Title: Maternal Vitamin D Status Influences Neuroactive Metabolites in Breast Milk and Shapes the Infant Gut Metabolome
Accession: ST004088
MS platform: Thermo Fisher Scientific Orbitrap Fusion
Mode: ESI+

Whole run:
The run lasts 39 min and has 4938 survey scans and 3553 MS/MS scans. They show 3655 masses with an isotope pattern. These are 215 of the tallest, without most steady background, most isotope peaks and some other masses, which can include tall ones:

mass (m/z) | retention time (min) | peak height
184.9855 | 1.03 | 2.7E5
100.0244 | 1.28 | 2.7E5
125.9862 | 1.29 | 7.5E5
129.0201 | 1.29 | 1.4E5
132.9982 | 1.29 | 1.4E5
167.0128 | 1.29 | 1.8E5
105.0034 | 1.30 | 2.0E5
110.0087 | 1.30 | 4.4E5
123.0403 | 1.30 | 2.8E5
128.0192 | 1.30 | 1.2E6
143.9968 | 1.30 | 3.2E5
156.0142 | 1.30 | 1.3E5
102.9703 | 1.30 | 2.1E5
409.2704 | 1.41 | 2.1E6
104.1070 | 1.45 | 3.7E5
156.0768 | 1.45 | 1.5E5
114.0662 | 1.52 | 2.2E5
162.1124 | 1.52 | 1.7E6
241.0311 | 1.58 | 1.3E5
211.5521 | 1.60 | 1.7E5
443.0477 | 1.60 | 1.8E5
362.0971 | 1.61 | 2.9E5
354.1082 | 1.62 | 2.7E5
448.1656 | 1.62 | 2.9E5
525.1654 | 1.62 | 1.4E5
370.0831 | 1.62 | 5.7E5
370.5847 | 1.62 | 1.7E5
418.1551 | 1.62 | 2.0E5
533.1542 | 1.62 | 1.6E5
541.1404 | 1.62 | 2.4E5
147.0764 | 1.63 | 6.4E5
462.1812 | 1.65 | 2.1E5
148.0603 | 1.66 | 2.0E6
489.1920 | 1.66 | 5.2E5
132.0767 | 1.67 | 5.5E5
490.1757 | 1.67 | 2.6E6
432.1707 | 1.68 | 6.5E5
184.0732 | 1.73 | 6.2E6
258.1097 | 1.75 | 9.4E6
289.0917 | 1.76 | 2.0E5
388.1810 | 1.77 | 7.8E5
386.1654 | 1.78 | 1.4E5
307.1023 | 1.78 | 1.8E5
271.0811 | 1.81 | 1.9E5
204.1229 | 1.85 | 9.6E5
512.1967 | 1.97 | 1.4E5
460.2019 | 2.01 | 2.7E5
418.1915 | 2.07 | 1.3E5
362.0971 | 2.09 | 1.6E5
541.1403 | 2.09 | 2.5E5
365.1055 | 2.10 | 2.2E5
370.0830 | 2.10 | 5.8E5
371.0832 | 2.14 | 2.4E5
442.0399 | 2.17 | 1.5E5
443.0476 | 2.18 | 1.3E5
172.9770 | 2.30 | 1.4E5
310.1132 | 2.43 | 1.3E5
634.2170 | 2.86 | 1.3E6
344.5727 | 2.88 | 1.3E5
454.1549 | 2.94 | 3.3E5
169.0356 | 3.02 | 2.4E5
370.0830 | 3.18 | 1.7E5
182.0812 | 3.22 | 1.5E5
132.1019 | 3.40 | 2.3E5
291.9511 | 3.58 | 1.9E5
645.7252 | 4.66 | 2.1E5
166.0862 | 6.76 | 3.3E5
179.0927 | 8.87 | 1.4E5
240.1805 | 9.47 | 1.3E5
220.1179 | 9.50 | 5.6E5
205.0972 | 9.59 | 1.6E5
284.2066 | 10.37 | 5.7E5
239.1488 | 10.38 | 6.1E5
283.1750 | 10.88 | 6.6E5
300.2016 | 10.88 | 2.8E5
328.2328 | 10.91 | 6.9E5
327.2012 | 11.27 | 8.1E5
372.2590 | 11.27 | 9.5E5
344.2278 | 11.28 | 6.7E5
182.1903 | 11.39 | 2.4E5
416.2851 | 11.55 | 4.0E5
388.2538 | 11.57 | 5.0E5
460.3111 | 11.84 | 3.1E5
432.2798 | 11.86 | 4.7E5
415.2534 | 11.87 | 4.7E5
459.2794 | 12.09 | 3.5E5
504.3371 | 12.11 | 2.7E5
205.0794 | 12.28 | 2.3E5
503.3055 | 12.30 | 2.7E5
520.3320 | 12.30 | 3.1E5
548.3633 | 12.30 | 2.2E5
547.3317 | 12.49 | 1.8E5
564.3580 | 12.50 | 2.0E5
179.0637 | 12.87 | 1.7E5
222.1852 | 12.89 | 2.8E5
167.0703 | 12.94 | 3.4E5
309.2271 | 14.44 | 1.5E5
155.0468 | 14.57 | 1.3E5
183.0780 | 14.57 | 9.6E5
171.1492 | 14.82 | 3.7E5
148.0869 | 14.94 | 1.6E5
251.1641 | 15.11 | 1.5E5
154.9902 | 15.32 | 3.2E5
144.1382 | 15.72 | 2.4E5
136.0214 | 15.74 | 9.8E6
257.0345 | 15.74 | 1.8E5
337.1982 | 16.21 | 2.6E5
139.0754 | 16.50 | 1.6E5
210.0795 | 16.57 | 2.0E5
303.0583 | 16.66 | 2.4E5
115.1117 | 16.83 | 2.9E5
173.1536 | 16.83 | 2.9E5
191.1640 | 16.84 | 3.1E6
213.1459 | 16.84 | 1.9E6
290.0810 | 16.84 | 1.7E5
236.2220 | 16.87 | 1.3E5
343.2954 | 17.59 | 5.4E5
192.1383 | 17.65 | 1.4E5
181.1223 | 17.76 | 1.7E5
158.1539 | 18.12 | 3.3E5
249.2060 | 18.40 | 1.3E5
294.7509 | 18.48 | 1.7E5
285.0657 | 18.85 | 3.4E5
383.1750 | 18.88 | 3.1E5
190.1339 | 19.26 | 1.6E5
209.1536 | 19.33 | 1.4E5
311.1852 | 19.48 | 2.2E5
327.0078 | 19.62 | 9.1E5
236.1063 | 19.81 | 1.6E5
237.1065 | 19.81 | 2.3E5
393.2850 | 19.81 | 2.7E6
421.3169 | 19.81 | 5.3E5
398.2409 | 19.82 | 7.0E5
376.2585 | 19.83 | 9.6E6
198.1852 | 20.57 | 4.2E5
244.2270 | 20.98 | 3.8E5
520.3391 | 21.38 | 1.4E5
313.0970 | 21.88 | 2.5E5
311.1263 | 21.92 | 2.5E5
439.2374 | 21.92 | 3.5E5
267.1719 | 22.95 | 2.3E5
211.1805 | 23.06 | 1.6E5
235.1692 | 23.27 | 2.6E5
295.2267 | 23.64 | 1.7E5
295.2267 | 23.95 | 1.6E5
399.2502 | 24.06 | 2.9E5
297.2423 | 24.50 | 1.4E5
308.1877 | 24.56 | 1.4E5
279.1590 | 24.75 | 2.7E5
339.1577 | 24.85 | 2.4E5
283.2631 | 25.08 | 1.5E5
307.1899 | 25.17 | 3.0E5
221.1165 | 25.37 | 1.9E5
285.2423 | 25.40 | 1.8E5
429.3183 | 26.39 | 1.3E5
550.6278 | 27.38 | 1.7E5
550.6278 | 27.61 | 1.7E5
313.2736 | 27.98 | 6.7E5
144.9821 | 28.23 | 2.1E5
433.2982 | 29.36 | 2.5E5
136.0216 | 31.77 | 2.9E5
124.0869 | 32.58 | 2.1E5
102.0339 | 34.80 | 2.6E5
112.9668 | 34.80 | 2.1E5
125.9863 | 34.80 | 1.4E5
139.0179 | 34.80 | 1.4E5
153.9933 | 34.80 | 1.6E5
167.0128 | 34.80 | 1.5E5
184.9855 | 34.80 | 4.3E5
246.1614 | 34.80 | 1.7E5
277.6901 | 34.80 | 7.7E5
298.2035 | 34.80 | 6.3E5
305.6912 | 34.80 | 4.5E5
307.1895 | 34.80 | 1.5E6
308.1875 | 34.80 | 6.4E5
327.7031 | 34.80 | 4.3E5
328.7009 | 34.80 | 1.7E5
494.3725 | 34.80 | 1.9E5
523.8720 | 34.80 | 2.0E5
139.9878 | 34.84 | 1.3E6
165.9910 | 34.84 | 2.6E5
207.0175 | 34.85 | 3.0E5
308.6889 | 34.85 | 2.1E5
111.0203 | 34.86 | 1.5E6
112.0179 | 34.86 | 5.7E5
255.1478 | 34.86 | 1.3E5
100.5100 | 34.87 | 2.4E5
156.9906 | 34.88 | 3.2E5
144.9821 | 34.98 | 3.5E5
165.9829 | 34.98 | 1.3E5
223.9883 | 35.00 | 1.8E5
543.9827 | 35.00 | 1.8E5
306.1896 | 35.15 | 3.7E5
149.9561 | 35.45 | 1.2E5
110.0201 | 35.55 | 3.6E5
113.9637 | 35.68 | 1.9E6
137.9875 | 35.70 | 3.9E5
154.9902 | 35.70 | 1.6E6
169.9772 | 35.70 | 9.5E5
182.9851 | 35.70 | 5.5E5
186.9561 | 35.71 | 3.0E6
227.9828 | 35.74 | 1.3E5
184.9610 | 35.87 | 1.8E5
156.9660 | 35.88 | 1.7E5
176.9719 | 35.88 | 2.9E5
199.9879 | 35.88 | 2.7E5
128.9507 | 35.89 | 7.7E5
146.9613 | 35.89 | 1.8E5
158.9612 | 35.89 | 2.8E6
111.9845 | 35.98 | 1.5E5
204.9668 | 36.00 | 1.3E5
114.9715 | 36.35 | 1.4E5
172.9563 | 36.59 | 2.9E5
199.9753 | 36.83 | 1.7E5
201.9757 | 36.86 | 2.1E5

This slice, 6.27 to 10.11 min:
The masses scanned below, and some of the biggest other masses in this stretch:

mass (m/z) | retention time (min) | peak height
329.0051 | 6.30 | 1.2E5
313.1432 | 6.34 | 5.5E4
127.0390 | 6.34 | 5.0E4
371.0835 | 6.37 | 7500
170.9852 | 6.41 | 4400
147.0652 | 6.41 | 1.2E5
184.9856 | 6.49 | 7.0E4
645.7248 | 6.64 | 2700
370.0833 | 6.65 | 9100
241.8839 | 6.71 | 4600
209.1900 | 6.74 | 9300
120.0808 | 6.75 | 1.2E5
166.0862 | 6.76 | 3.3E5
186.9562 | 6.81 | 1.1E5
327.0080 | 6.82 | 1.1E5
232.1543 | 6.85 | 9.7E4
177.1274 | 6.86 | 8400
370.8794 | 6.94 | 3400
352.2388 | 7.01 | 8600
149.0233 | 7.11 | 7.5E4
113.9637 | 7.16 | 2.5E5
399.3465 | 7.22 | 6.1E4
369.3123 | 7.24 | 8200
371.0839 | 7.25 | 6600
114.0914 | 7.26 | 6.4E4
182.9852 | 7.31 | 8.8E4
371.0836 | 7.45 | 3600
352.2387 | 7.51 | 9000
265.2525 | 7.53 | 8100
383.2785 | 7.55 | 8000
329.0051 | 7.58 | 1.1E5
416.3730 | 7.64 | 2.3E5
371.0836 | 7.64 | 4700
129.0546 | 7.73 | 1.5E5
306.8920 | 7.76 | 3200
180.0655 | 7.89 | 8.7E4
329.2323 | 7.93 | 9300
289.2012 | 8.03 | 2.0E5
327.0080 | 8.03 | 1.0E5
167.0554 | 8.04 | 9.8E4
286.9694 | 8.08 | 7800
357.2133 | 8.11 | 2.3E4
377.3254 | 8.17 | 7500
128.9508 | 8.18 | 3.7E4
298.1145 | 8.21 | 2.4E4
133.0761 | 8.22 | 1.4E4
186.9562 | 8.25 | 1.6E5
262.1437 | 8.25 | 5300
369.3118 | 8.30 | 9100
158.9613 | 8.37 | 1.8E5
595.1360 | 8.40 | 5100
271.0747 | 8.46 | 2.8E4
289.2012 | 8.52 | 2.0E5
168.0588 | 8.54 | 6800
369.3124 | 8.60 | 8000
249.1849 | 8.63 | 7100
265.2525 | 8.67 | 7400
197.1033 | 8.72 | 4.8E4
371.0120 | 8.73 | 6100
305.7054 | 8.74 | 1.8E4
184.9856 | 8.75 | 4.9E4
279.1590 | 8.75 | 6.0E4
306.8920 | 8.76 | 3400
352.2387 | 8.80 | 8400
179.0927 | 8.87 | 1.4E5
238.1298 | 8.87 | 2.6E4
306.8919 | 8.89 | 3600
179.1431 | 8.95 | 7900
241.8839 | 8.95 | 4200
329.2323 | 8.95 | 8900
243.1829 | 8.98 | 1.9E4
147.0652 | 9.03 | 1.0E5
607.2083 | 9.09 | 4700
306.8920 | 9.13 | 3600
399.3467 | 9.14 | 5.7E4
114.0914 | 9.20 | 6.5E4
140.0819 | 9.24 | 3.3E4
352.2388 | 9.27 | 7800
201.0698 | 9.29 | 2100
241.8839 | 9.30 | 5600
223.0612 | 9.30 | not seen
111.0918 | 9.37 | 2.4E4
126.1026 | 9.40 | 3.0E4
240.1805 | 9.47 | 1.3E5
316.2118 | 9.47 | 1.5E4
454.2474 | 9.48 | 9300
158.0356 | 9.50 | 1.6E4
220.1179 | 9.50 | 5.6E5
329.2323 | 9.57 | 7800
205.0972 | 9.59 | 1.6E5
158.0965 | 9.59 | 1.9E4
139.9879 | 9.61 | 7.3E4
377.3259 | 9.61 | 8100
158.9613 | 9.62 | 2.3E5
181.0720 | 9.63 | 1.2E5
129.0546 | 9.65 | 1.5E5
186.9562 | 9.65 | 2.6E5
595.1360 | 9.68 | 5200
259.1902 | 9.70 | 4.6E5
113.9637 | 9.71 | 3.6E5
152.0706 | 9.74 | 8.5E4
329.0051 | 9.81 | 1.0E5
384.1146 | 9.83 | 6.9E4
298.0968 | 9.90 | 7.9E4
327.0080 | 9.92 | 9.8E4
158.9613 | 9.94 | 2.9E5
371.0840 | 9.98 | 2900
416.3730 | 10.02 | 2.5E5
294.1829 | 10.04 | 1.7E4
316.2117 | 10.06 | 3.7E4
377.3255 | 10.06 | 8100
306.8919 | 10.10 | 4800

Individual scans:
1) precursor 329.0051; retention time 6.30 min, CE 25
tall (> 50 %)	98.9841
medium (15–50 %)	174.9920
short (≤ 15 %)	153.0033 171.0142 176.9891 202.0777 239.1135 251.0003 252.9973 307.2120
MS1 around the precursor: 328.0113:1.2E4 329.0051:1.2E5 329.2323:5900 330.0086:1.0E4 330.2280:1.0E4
Tentative composition C9H19Cl3O4P+. What was isolated is the M+2 isotope of that ion. Confidence 0.74.

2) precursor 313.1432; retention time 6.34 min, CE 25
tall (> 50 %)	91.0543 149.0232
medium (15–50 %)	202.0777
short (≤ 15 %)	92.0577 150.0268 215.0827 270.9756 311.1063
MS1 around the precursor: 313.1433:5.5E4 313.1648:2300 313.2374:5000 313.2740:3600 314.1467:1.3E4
Benzyl butyl phthalate, CCCCOC(=O)c1ccccc1C(=O)OCc1ccccc1 or a close isomer (C19H20O4, [M+H]+). Confidence 0.96.
Chance of each structure for C19H20O4 [M+H]+: 47% Benzyl butyl phthalate, CCCCOC(=O)c1ccccc1C(=O)OCc1ccccc1; 53% none of these
Annotated peaks: 91.0543 C7H7+; 149.0232 C8H5O3+ (C11H16O lost)

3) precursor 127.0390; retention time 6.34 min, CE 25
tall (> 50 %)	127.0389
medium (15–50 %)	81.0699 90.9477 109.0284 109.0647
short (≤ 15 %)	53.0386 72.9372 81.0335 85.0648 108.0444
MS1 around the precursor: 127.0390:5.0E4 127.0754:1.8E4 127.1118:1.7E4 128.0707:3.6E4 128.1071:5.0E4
Tentative composition C6H7O3+. The spectrum may be mixed.

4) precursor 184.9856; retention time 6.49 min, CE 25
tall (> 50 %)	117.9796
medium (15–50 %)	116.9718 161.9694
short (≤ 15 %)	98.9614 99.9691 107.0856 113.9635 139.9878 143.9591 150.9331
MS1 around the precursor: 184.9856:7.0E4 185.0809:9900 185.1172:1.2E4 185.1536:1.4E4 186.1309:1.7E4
Reads as inorganic or metal-containing ion. Confidence 0.80.

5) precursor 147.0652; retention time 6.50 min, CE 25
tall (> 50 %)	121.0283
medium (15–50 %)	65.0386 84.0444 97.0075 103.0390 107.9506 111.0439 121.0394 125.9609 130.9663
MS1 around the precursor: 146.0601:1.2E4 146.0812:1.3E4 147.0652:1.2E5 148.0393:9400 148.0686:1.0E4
Composition C6H11O4+; not identified further. A better scan would help confirm this. Some main peaks are unassigned, so the spectrum may be mixed.

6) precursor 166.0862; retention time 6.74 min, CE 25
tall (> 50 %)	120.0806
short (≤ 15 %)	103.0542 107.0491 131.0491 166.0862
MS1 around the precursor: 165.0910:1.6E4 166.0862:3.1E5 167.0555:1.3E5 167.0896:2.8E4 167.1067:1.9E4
Composition C9H12NO2+; not identified further. Confidence 1.00.
Annotated peaks: 103.0542 C8H7+ (CH5NO2 lost); 120.0806 C8H10N+ (CH2O2 lost); 166.0862 C9H12NO2+ precursor

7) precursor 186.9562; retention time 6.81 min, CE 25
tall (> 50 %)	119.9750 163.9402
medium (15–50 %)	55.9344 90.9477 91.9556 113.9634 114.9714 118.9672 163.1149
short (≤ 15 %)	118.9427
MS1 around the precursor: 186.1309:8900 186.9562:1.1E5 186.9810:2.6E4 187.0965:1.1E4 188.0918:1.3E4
Reads as inorganic or metal-containing ion. Confidence 0.80.

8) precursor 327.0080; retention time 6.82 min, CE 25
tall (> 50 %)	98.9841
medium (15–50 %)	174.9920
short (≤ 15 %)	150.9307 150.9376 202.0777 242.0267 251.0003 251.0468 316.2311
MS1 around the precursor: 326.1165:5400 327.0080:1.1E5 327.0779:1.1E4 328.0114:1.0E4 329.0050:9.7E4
Tentative composition C9H19Cl3O4P+. Confidence 0.80.
Chance of each structure for C9H18Cl3O4P [M+H]+: 22% Tris(2-chloropropyl) phosphate, CC(Cl)COP(=O)(OCC(C)Cl)OCC(C)Cl; 17% Tris(1-chloro-2-propyl)phosphate, CC(CCl)OP(=O)(OC(C)CCl)OC(C)CCl; 6% bis(1-chloropropan-2-yl) 2-chloropropyl phosphate, CC(Cl)COP(=O)(OC(C)CCl)OC(C)CCl; 4% 1-chloropropan-2-yl bis(2-chloropropyl) phosphate, CC(Cl)COP(=O)(OCC(C)Cl)OC(C)CCl; 4% Tris(3-chloropropyl) phosphate, O=P(OCCCCl)(OCCCCl)OCCCCl; 47% none of these

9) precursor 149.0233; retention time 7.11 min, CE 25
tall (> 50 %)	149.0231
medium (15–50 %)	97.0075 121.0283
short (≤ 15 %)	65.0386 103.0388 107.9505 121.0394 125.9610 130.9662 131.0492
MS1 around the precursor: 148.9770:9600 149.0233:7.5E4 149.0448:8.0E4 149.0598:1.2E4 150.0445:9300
Composition C8H5O3+; not identified further. The spectrum may be mixed.

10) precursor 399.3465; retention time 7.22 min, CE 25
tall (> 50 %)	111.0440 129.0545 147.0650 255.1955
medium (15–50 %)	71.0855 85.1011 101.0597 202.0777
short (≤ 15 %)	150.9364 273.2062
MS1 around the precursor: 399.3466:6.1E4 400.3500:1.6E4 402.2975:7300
C24H47O4+; most likely C24H46O4 as [M+H]+. No structure assigned. Confidence 0.99. Class: Fatty Acyls.
Chance of each structure for C24H46O4 [M+H]+: 21% bis(7-methyloctyl) hexanedioate, CC(C)CCCCCCOC(=O)CCCCC(=O)OCCCCCCC(C)C; 5% bis(3,5,5-trimethylhexyl) hexanedioate, CC(CCOC(=O)CCCCC(=O)OCCC(C)CC(C)(C)C)CC(C)(C)C; 74% none of these
Annotated peaks: 71.0855 C5H11+; 85.1011 C6H13+; 101.0597 C5H9O2+; 111.0440 C6H7O2+; 129.0545 C6H9O3+; 147.0650 C6H11O4+; 255.1955 C15H27O3+ (C9H20O lost); 273.2062 C15H29O4+ (C9H18 lost)

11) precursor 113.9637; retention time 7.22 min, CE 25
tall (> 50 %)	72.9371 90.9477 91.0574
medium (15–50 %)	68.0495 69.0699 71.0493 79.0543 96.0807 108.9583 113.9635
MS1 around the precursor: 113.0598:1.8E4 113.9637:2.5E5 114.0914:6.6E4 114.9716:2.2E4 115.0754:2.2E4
Formula: undetermined. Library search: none.

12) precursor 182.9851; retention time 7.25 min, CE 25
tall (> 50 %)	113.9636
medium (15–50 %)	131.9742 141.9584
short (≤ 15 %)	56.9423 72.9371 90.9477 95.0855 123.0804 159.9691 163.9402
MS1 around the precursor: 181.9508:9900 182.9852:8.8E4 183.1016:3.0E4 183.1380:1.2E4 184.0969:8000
Reads as inorganic or metal-containing ion. Confidence 0.80.

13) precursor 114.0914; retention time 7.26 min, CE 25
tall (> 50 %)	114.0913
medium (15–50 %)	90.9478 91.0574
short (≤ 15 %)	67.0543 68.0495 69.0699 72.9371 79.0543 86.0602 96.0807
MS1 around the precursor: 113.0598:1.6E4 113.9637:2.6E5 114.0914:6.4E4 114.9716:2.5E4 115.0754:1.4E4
C6H12NO+; most likely C6H11NO as [M+H]+. No structure assigned. The spectrum may be mixed.

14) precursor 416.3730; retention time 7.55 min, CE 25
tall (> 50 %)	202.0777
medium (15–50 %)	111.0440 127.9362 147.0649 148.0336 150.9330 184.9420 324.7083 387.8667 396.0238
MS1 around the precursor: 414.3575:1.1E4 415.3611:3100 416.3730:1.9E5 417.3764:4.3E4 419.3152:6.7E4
Tentative composition C24H50NO4+. Some main peaks are unassigned, so the spectrum may be mixed.

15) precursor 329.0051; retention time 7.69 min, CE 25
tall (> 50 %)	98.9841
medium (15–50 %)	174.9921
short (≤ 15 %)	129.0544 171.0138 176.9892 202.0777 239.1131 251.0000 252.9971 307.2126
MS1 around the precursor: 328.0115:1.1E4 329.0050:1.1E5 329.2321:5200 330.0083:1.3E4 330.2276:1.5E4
Tentative composition C9H19Cl3O4P+. What was isolated is the M+2 isotope of that ion. Confidence 0.71.

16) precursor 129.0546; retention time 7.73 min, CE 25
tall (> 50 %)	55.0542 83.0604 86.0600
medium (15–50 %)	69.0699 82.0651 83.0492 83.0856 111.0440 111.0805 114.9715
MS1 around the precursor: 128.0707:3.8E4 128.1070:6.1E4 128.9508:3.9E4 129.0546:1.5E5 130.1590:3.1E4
Losses from the precursor: H2O to 111.0440, CH2O2 to 83.0492, C2H2O3 to 55.0542. Small ions: 111.0440 C6H7O2+, 83.0604 C4H7N2+, 83.0492 C5H7O+, 69.0699 C5H9+, 55.0542 C4H7+. Formula: undetermined. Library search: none.

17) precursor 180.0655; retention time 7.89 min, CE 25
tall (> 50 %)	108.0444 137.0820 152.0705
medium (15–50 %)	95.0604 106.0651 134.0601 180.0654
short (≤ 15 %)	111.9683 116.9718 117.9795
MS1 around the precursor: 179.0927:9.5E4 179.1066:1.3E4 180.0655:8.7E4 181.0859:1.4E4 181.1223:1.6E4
Composition C9H10NO3+; not identified further. Confidence 1.00.
Chance of each structure: 13% 2-[2-formyl-5-(hydroxymethyl)pyrrol-1-yl]propanoic acid, CC(C(=O)O)n1c(C=O)ccc1CO as [M+H-H2O]+ (in silico); 11% CC1C(=O)OCc2ccc(C=O)n21 as [M+H]+; 76% none of these
Annotated peaks: 106.0651 C7H8N+ (C2H2O3 lost); 108.0444 C6H6NO+ (C3H4O2 lost); 134.0601 C8H8NO+ (CH2O2 lost); 152.0705 C8H10NO2+ (CO lost); 180.0654 C9H10NO3+ precursor

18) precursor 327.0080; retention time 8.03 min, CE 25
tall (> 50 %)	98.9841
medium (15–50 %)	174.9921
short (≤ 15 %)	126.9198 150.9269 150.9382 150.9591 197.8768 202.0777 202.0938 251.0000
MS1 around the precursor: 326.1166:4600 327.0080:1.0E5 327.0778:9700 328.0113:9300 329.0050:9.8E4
Tentative composition C9H19Cl3O4P+. Confidence 0.80.
Chance of each structure for C9H18Cl3O4P [M+H]+: 22% Tris(2-chloropropyl) phosphate, CC(Cl)COP(=O)(OCC(C)Cl)OCC(C)Cl; 17% Tris(1-chloro-2-propyl)phosphate, CC(CCl)OP(=O)(OC(C)CCl)OC(C)CCl; 6% bis(1-chloropropan-2-yl) 2-chloropropyl phosphate, CC(Cl)COP(=O)(OC(C)CCl)OC(C)CCl; 4% 1-chloropropan-2-yl bis(2-chloropropyl) phosphate, CC(Cl)COP(=O)(OCC(C)Cl)OC(C)CCl; 4% Tris(3-chloropropyl) phosphate, O=P(OCCCCl)(OCCCCl)OCCCCl; 47% none of these

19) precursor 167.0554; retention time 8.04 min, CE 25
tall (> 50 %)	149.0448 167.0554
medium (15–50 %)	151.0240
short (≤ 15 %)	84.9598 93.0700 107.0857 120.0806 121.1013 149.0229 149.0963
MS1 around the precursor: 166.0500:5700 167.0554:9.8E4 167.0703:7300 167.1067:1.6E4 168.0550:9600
Reads as siloxane background ion. Confidence 0.95.

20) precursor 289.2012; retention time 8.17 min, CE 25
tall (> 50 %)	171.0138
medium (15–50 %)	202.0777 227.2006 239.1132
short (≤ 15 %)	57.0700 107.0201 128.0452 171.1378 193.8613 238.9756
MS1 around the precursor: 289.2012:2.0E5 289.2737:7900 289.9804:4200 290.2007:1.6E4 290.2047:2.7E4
Small ions: 171.1378 C10H19O2+, 57.0700 C4H9+. Formula: undetermined. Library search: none.

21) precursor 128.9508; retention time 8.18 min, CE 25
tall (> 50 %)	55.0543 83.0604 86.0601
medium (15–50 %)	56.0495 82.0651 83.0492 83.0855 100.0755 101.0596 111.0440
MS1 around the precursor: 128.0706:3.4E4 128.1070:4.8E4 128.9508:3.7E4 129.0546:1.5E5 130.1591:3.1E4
Formula: undetermined. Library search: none. The spectrum may be mixed.

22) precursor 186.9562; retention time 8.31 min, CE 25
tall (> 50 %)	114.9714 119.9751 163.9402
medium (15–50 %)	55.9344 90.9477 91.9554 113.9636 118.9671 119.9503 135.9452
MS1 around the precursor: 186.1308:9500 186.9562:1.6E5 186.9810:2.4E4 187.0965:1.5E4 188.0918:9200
Reads as inorganic or metal-containing ion. Confidence 0.80.

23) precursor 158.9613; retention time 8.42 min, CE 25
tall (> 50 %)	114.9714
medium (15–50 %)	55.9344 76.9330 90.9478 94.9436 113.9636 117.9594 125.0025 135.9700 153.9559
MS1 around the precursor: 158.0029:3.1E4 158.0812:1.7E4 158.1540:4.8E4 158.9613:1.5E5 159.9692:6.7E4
Reads as salt cluster ion. Confidence 0.80.

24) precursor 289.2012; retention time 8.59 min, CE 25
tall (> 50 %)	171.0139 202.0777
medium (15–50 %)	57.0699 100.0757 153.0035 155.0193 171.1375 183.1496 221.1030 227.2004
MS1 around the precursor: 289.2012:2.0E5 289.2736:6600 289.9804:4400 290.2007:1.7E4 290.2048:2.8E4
Small ions: 100.0757 C5H10NO+, 57.0699 C4H9+. Formula: undetermined. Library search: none.

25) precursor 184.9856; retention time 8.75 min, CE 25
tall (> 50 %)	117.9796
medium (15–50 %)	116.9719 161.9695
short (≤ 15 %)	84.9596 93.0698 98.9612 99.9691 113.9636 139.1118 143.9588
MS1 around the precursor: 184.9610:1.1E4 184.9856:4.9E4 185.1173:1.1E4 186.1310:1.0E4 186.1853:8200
Reads as inorganic or metal-containing ion. Confidence 0.80.

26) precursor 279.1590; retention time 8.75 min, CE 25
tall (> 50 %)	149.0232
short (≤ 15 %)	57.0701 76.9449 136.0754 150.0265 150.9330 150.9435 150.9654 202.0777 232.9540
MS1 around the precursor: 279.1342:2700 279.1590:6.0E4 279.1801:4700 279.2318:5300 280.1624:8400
C16H23O4+; most likely C16H22O4 as [M+H]+. No structure assigned. Confidence 0.86. Class: Benzene and substituted derivatives.
Chance of each structure for C16H22O4 [M+H]+: 39% Dibutyl phthalate, CCCCOC(=O)c1ccccc1C(=O)OCCCC; 10% Diisobutyl phthalate, CC(C)COC(=O)c1ccccc1C(=O)OCC(C)C; 51% none of these
Annotated peaks: 57.0701 C4H9+; 149.0232 C8H5O3+ (C8H18O lost)

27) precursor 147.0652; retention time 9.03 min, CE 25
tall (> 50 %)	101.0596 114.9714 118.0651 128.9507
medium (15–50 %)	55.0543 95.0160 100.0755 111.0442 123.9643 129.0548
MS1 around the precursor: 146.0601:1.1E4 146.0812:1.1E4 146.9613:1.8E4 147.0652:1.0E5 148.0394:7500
Composition C6H11O4+; not identified further. Some main peaks are unassigned, so the spectrum may be mixed.

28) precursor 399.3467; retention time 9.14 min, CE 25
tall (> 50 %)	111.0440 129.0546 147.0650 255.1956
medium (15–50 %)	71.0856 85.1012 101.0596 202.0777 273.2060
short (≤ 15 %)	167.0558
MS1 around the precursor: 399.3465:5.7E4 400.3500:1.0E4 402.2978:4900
C24H47O4+; most likely C24H46O4 as [M+H]+. No structure assigned. Confidence 0.99. Class: Fatty Acyls.
Chance of each structure for C24H46O4 [M+H]+: 21% bis(7-methyloctyl) hexanedioate, CC(C)CCCCCCOC(=O)CCCCC(=O)OCCCCCCC(C)C; 5% bis(3,5,5-trimethylhexyl) hexanedioate, CC(CCOC(=O)CCCCC(=O)OCCC(C)CC(C)(C)C)CC(C)(C)C; 74% none of these
Annotated peaks: 71.0856 C5H11+; 85.1012 C6H13+; 101.0596 C5H9O2+; 111.0440 C6H7O2+; 129.0546 C6H9O3+; 147.0650 C6H11O4+; 255.1956 C15H27O3+ (C9H20O lost); 273.2060 C15H29O4+ (C9H18 lost)

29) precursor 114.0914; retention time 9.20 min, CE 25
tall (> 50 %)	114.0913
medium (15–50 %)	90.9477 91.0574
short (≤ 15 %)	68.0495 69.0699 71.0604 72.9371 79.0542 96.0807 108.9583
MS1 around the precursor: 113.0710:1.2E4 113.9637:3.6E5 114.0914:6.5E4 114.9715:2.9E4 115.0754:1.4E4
C6H12NO+; most likely C6H11NO as [M+H]+. No structure assigned. The spectrum may be mixed.

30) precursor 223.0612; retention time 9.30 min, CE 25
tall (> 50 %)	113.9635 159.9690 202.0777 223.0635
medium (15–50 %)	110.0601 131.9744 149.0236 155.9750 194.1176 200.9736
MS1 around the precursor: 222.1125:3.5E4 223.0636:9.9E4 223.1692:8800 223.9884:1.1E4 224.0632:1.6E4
Formula: undetermined. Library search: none.

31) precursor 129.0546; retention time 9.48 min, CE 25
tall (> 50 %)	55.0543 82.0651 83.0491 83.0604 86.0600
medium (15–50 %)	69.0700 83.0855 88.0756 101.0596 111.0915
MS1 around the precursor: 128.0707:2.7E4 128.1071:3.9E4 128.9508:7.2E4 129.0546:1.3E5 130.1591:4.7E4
Losses from the precursor: CO to 101.0596, CH2O2 to 83.0491, C2H2O3 to 55.0543. Small ions: 101.0596 C5H9O2+, 83.0604 C4H7N2+, 83.0491 C5H7O+, 69.0700 C5H9+, 55.0543 C4H7+. Formula: undetermined. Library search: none.

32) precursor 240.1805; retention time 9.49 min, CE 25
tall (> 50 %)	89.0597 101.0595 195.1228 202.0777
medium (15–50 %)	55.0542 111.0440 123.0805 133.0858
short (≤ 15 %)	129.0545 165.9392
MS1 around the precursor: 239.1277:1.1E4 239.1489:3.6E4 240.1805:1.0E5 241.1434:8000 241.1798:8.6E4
Tentative composition C10H26NO5+. The call may need more than this one scan. Confidence 0.82.
Chance of each structure for C10H22O5 [M+NH4]+: 36% 3,6,9,12-Tetraoxatetradecan-1-ol, CCOCCOCCOCCOCCO; 64% none of these
Annotated peaks: 55.0542 C4H7+; 89.0597 C4H9O2+; 101.0595 C5H9O2+; 111.0440 C6H7O2+; 123.0805 C8H11O+; 129.0545 C6H9O3+; 195.1228 C8H19O5+ (C2H7N lost)

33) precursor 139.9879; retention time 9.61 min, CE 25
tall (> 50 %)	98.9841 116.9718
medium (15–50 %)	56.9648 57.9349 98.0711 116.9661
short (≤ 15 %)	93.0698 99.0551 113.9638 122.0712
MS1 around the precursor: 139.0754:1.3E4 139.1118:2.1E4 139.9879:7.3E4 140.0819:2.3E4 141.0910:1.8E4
Reads as inorganic or metal-containing ion. Confidence 0.80.

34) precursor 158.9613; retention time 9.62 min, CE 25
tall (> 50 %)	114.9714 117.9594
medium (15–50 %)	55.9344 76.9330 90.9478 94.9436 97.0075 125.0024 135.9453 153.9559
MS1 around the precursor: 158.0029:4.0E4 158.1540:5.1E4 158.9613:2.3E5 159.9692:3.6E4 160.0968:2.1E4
Reads as salt cluster ion. Confidence 0.80.

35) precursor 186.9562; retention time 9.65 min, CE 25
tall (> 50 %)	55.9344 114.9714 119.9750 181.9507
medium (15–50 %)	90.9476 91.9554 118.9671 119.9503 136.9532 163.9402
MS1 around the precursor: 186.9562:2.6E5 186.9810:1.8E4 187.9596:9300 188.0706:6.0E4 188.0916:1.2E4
Reads as inorganic or metal-containing ion. Confidence 0.80.

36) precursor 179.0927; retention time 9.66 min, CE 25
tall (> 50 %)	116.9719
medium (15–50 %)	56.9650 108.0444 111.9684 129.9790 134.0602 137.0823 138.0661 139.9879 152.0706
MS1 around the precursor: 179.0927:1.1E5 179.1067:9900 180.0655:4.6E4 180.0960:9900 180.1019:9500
Composition C8H11N4O+; not identified further. A better scan would help confirm this. Some main peaks are unassigned, so the spectrum may be mixed.

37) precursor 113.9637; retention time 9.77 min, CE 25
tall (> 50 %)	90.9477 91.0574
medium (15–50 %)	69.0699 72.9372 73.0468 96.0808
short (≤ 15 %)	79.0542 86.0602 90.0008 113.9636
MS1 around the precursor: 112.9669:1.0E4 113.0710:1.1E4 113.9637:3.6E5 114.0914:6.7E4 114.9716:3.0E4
Formula: undetermined. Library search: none.

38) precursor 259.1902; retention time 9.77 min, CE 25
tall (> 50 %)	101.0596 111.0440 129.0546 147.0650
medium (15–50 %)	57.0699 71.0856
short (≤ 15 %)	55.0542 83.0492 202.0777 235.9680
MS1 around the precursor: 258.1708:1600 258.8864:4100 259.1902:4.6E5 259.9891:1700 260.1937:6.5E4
[M+H]+ of C14H26O4; probably Mono(2-ethylhexyl) adipate, CCCCC(CC)COC(=O)CCCCC(=O)O or a near isomer. Confidence 0.82. Class: Fatty Acyls.
Chance of each structure for C14H26O4 [M+H]+: 20% Mono(2-ethylhexyl) adipate, CCCCC(CC)COC(=O)CCCCC(=O)O; 4% Diisobutyl adipate, CC(C)COC(=O)CCCCC(=O)OCC(C)C; 76% none of these
Annotated peaks: 55.0542 C4H7+; 57.0699 C4H9+; 71.0856 C5H11+ (C9H16O4 lost); 83.0492 C5H7O+ (C9H20O3 lost); 101.0596 C5H9O2+ (C9H18O2 lost); 111.0440 C6H7O2+; 129.0546 C6H9O3+ (C8H18O lost); 147.0650 C6H11O4+ (C8H16 lost)

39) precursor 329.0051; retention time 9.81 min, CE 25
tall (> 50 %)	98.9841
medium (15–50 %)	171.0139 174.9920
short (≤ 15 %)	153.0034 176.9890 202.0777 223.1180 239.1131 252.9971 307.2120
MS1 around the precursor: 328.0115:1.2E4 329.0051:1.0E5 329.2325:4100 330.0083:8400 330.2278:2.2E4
Tentative composition C9H19Cl3O4P+. What was isolated is the M+2 isotope of that ion. Confidence 0.73.

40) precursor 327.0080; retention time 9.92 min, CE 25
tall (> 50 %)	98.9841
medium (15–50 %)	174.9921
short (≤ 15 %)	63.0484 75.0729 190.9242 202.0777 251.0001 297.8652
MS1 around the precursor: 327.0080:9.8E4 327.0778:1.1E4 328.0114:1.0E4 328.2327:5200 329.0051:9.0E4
Tentative composition C9H19Cl3O4P+. Confidence 0.80.
Chance of each structure for C9H18Cl3O4P [M+H]+: 22% Tris(2-chloropropyl) phosphate, CC(Cl)COP(=O)(OCC(C)Cl)OCC(C)Cl; 17% Tris(1-chloro-2-propyl)phosphate, CC(CCl)OP(=O)(OC(C)CCl)OC(C)CCl; 6% bis(1-chloropropan-2-yl) 2-chloropropyl phosphate, CC(Cl)COP(=O)(OC(C)CCl)OC(C)CCl; 4% 1-chloropropan-2-yl bis(2-chloropropyl) phosphate, CC(Cl)COP(=O)(OCC(C)Cl)OC(C)CCl; 4% Tris(3-chloropropyl) phosphate, O=P(OCCCCl)(OCCCCl)OCCCCl; 47% none of these

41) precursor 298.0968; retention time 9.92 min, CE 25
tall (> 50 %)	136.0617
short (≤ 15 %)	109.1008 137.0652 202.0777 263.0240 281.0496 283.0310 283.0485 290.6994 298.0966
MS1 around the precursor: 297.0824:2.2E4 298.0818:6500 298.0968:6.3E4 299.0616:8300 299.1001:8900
[M+H]+ of C11H15N5O3S; best candidate, uncertain: 5'-methylthioadenosine, CSCC1OC(n2cnc3c(N)ncnc32)C(O)C1O. Confidence 0.52.
Chance of each structure for C11H15N5O3S [M+H]+: 52% 5'-methylthioadenosine, CSCC1OC(n2cnc3c(N)ncnc32)C(O)C1O; 3% CSC1C(O)C(CO)OC1n1cnc2c(N)ncnc21; 45% none of these
Annotated peaks: 136.0617 C5H6N5+ (C6H10O3S lost); 298.0966 C11H16N5O3S+ precursor

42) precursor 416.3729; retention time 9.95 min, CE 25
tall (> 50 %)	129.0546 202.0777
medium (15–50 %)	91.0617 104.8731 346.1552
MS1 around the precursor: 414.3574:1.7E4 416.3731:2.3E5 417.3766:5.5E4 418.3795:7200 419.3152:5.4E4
Tentative composition C24H50NO4+.

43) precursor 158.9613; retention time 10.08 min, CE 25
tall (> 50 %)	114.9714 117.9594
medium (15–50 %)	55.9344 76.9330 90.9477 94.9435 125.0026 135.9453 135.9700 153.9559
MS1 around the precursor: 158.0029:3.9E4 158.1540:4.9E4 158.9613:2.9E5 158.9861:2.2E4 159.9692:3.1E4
Reads as salt cluster ion. Confidence 0.80.

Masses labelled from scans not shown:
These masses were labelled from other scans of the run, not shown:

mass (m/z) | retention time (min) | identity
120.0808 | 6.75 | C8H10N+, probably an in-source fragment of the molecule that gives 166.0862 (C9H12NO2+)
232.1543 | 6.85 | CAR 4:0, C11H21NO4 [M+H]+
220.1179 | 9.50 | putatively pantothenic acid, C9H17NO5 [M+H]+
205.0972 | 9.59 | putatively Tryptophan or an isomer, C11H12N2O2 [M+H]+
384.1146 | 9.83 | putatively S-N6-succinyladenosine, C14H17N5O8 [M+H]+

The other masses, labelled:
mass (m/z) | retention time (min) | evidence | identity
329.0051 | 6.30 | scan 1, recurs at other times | perhaps an isotope peak of C9H19Cl3O4P+ (perhaps background, or a peak's tail)
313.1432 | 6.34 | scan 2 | Benzyl butyl phthalate or an isomer, C19H20O4 [M+H]+, usually a lab contaminant
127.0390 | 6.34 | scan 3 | tentatively C6H7O3+ (the spectrum may be mixed)
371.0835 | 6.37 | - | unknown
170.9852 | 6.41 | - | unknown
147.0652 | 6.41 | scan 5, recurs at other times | probably C6H11O4+ (the spectrum may be mixed) (perhaps background, or a peak's tail)
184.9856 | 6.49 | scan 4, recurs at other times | probably an inorganic or metal-containing ion (perhaps background, or a peak's tail)
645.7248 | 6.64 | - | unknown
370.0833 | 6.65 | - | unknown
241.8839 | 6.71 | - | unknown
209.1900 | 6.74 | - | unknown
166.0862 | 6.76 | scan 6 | C9H12NO2+
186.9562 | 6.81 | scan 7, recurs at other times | probably an inorganic or metal-containing ion (perhaps background, or a peak's tail)
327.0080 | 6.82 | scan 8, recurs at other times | tentatively C9H19Cl3O4P+ (perhaps background, or a peak's tail)
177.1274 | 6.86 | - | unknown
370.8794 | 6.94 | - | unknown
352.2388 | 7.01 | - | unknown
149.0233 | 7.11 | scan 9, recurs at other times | probably C8H5O3+ (the spectrum may be mixed) (perhaps background, or a peak's tail)
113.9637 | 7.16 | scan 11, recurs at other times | unknown (perhaps background, or a peak's tail)
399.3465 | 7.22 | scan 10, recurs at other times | probably C24H46O4 [M+H]+ (perhaps background, or a peak's tail)
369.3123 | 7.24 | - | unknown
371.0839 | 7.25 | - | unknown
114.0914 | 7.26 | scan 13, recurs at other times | probably C6H11NO [M+H]+ (the spectrum may be mixed) (perhaps background, or a peak's tail)
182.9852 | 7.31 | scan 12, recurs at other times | probably an inorganic or metal-containing ion (perhaps background, or a peak's tail)
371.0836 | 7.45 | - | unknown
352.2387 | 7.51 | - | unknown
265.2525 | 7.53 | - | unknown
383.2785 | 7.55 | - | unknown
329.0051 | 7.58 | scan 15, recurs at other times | perhaps an isotope peak of C9H19Cl3O4P+ (perhaps background, or a peak's tail)
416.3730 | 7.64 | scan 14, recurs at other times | tentatively C24H50NO4+ (the spectrum may be mixed) (perhaps background, or a peak's tail)
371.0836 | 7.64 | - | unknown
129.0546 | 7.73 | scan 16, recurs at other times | unknown (perhaps background, or a peak's tail)
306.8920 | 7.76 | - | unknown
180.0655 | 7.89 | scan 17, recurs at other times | C9H10NO3+ (perhaps background, or a peak's tail)
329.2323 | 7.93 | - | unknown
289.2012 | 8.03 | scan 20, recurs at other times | unknown (perhaps background, or a peak's tail)
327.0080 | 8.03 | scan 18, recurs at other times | tentatively C9H19Cl3O4P+ (perhaps background, or a peak's tail)
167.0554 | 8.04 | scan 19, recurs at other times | probably a siloxane background ion (perhaps background, or a peak's tail)
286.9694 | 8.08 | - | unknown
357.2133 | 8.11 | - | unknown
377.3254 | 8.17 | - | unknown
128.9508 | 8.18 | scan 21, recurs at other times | unknown (perhaps background, or a peak's tail)
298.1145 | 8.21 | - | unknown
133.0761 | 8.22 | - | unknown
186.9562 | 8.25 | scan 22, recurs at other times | probably an inorganic or metal-containing ion (perhaps background, or a peak's tail)
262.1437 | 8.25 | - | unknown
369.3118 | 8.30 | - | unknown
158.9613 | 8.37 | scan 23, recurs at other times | probably a salt cluster ion (perhaps background, or a peak's tail)
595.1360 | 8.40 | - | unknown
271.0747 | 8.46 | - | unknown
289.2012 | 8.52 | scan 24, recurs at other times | unknown (perhaps background, or a peak's tail)
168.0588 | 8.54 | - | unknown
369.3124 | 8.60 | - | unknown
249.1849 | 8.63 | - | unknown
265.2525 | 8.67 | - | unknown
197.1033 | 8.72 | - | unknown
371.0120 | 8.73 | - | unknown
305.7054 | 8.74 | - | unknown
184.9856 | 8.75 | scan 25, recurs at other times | probably an inorganic or metal-containing ion (perhaps background, or a peak's tail)
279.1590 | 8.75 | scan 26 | probably C16H22O4 [M+H]+
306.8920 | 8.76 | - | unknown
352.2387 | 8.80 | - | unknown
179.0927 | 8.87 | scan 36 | probably C8H11N4O+ (the spectrum may be mixed)
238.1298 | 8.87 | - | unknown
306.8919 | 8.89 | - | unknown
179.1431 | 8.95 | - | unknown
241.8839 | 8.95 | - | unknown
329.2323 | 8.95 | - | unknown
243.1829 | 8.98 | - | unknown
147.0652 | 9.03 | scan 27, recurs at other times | probably C6H11O4+ (the spectrum may be mixed) (perhaps background, or a peak's tail)
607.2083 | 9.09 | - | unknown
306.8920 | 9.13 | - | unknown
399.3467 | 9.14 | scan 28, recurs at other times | probably C24H46O4 [M+H]+ (perhaps background, or a peak's tail)
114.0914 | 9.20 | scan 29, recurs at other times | probably C6H11NO [M+H]+ (the spectrum may be mixed) (perhaps background, or a peak's tail)
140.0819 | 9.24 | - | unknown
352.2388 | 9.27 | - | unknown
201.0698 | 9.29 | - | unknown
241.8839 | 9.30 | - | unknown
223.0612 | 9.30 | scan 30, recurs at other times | unknown (perhaps background, or a peak's tail)
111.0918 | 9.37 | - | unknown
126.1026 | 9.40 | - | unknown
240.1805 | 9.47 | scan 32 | tentatively C10H26NO5+, in a PEG-type series, so probably a contaminant
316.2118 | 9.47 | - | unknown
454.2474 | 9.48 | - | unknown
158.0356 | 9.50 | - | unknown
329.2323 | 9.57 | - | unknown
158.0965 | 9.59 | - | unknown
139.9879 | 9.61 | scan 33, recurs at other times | probably an inorganic or metal-containing ion (perhaps background, or a peak's tail)
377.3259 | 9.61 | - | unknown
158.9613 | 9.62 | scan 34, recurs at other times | probably a salt cluster ion (perhaps background, or a peak's tail)
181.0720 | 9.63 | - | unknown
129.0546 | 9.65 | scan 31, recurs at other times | unknown (perhaps background, or a peak's tail)
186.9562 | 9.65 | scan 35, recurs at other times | probably an inorganic or metal-containing ion (perhaps background, or a peak's tail)
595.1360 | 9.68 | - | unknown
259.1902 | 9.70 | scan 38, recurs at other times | likely Mono(2-ethylhexyl) adipate or an isomer, C14H26O4 [M+H]+, usually a lab contaminant (perhaps background, or a peak's tail)
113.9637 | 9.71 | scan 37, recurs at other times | unknown (perhaps background, or a peak's tail)
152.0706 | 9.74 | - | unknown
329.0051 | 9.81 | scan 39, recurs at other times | perhaps an isotope peak of C9H19Cl3O4P+ (perhaps background, or a peak's tail)
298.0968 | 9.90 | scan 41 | tentatively 5'-methylthioadenosine, C11H15N5O3S [M+H]+
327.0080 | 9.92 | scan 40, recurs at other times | tentatively C9H19Cl3O4P+ (perhaps background, or a peak's tail)
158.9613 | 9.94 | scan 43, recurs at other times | probably a salt cluster ion (perhaps background, or a peak's tail)
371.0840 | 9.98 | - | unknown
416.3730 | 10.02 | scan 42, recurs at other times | tentatively C24H50NO4+ (perhaps background, or a peak's tail)
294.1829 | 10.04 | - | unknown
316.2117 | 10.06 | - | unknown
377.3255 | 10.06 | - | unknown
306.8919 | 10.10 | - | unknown